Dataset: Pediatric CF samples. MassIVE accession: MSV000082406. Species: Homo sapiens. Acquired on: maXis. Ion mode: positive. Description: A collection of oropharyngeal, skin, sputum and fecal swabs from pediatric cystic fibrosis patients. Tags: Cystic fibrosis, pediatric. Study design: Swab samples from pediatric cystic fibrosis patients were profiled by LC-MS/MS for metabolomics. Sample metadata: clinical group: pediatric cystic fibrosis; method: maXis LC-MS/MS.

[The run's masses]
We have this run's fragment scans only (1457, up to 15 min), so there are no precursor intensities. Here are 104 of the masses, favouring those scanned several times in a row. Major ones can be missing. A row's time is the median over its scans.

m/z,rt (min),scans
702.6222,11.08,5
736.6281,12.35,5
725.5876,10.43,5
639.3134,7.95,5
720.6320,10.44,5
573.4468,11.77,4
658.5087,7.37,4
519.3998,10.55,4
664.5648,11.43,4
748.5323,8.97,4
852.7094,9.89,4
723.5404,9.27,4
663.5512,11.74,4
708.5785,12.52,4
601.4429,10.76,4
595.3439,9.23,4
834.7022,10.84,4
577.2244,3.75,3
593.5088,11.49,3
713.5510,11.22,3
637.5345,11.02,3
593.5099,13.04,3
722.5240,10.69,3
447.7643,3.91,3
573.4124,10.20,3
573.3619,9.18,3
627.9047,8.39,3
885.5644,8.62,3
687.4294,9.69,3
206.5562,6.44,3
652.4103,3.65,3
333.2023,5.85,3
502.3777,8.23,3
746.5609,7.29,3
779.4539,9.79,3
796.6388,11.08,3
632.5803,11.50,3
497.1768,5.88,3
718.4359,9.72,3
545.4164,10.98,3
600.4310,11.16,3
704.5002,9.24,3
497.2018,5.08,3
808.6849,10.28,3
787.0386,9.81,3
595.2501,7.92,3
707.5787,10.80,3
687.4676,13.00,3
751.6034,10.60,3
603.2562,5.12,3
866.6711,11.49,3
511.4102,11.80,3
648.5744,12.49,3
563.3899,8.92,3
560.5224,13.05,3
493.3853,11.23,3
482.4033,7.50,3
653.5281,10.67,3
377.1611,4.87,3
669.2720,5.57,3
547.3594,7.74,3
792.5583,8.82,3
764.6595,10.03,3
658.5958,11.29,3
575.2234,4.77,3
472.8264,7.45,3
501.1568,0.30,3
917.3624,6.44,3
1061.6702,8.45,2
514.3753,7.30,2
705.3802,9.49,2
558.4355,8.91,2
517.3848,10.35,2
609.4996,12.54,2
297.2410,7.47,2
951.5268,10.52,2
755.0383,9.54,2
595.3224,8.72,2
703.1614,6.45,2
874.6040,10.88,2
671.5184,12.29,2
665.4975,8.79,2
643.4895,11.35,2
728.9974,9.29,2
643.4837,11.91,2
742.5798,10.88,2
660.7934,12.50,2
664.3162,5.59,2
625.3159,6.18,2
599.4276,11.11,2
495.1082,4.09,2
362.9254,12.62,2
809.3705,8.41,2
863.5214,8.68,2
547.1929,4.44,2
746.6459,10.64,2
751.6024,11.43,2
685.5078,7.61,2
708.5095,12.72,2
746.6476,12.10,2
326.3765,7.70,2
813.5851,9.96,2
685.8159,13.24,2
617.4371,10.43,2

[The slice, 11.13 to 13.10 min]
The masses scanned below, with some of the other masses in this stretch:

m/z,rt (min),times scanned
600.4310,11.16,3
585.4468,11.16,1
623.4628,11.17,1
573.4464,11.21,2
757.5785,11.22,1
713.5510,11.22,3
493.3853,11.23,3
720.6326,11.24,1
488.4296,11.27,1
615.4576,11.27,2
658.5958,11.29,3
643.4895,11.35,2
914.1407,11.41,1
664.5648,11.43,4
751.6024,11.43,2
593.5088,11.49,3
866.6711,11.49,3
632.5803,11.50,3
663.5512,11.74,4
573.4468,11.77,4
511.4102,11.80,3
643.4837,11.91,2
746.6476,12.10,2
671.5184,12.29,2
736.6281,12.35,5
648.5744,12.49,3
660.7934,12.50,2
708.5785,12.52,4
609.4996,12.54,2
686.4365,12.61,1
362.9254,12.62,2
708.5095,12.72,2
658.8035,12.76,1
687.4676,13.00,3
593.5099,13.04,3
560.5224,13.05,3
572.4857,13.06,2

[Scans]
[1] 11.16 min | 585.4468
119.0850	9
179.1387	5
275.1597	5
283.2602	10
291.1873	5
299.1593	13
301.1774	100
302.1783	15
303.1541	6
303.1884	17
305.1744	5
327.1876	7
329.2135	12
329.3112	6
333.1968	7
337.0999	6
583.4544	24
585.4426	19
Ion formula probably C37H61O5+. This scan alone may not settle the call. Confidence 0.76.
Peaks: m/z 119.0850 C9H11+; m/z 301.1774 C19H25O3+; m/z 305.1744 C18H25O4+; m/z 585.4426 C37H61O5+ (precursor)

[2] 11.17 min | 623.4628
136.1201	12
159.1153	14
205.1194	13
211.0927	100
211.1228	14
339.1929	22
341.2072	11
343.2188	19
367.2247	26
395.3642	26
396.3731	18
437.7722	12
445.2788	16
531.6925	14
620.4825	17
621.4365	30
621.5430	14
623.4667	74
Ion formula probably C38H64NaO5+.
Peaks: m/z 205.1194 C11H18NaO2+; m/z 211.0927 C9H16NaO4+; m/z 341.2072 C20H30NaO3+; m/z 367.2247 C22H32NaO3+; m/z 623.4667 C38H64NaO5+ (precursor)

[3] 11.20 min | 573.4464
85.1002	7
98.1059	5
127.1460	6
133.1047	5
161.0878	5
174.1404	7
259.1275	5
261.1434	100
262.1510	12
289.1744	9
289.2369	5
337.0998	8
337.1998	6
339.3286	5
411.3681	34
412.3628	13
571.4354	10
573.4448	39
Ion formula probably C36H61O5+. This scan alone may not settle the call. Much of the strong signal is not assigned to this ion.

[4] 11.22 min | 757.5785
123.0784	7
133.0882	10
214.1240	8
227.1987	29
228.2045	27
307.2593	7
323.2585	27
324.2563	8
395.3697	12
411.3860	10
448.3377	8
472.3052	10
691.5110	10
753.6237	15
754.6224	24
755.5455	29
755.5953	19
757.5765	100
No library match. No formula scored well.

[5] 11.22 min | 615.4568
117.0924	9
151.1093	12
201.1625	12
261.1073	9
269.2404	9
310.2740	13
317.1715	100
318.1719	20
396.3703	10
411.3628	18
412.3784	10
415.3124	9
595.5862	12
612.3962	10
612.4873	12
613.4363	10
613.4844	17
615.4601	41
Ion formula probably C36H64NaO6+. This scan alone may not settle the call. Confidence 0.80.
Peaks: m/z 151.1093 C8H16NaO+; m/z 201.1625 C15H21+; m/z 317.1715 C17H26NaO4+; m/z 411.3628 C29H47O+; m/z 615.4601 C36H64NaO6+ (precursor)

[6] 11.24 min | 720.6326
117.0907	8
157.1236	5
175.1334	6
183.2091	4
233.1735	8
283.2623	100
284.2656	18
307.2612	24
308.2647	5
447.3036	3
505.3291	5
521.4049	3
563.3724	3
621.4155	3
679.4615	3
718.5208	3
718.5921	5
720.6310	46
Tentatively CCCCCCCCCCCCCCCC(=O)OCCOCCOCCOCCOCCOCCOCCCCCCCCCCCCC or a related isomer (C41H82O8, [M+NH4]+). Confidence 0.61.
Peaks: m/z 117.0907 C6H13O2+; m/z 233.1735 C12H25O4+; m/z 283.2623 C18H35O2+; m/z 307.2612 C20H35O2+; m/z 720.6310 C41H86NO8+ (precursor)

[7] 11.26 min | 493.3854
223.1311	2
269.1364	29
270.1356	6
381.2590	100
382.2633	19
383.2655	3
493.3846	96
Likely formula C28H54O5 ([M+Na]+, ion C28H54NaO5+). Confidence 0.84.
Possible structures for C28H54O5 [M+Na]+ (probability): 2-ethylhexyl 6-[6-(2-ethylhexoxy)-6-oxohexoxy]hexanoate, CCCCC(CC)COC(=O)CCCCCOCCCCCC(=O)OCC(CC)CCCC 21%; CCCCC(CC)COC(=O)CC(OCC(CC)CCCC)C(=O)OCC(CC)CCCC (in silico) 3%; none of these 76%
Peaks: m/z 381.2590 C20H38NaO5+; m/z 493.3846 C28H54NaO5+ (precursor)

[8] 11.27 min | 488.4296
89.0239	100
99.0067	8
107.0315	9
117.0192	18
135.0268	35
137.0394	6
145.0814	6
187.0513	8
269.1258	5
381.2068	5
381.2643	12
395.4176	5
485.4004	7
Comes out with scan 7, and together they fit one molecule, C28H54O5, as [M+Na]+ there and [M+NH4]+ here. So this ion is probably C28H58NO5+.
Peaks: m/z 89.0239 C3H5O3+; m/z 99.0067 C4H3O3+

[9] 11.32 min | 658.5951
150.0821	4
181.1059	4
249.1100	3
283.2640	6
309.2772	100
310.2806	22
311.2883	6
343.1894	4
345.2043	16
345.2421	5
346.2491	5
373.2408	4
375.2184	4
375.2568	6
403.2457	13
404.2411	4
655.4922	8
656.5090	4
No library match. Candidate ion formulas, none certain: C39H80NO6+, score 0.40.

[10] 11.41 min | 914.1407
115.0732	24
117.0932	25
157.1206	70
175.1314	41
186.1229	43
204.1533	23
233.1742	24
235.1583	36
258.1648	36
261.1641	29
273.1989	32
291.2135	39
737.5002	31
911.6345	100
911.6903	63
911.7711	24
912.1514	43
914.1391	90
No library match. No formula scored well.

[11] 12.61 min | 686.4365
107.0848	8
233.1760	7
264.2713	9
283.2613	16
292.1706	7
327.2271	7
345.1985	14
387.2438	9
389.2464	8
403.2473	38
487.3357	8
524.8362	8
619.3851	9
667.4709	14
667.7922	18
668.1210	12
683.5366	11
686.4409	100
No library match. No formula scored well. Low-mass fragments fit 107.0848 C8H11+.

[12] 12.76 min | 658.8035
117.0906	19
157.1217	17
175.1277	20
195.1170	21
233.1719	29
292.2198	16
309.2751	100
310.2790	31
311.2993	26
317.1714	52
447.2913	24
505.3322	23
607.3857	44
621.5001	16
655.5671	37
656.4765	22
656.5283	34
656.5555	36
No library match. No formula scored well. Low-mass fragments fit 117.0906 C6H13O2+.

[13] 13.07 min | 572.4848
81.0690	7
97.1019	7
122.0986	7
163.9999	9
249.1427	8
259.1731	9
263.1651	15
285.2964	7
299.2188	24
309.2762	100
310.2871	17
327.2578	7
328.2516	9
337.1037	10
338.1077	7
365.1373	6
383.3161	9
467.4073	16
Ion formula probably C33H66NO6+. This scan alone may not settle the call.

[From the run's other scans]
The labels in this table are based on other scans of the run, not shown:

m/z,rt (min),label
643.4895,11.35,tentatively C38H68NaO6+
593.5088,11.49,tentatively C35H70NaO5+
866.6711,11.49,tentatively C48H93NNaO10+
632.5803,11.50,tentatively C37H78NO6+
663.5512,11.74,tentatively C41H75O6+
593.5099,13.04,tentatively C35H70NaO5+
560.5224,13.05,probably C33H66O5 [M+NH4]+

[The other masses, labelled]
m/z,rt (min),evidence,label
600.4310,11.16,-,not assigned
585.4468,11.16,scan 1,tentatively C37H61O5+
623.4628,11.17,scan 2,tentatively C38H64NaO5+
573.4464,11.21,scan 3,tentatively C36H61O5+ (the spectrum may be mixed)
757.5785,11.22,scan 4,not assigned
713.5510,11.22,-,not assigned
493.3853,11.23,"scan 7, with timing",probably [M+Na]+ of the molecule that gives 488.4296 (C28H54O5)
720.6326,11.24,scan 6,"tentatively CCCCCCCCCCCCCCCC(=O)OCCOCCOCCOCCOCCOCCOCCCCCCCCCCCCC or an isomer, C41H82O8 [M+NH4]+, usually a lab contaminant"
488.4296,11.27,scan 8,probably C28H54O5 [M+NH4]+
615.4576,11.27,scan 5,tentatively C36H64NaO6+
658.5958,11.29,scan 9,not assigned
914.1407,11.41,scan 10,not assigned
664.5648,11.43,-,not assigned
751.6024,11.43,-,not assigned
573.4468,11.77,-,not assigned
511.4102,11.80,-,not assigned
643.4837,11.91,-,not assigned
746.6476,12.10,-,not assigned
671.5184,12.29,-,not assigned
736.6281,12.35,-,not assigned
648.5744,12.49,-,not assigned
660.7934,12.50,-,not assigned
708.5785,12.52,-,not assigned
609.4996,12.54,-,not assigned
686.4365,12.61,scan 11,not assigned
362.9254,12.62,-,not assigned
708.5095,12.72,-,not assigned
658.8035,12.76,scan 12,not assigned
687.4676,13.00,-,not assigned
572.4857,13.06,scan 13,tentatively C33H66NO6+

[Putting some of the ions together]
- At 11.27 min, 2 masses probably come from one molecule, C28H54O5: 488.4296 [M+NH4]+ and 493.3853 [M+Na]+.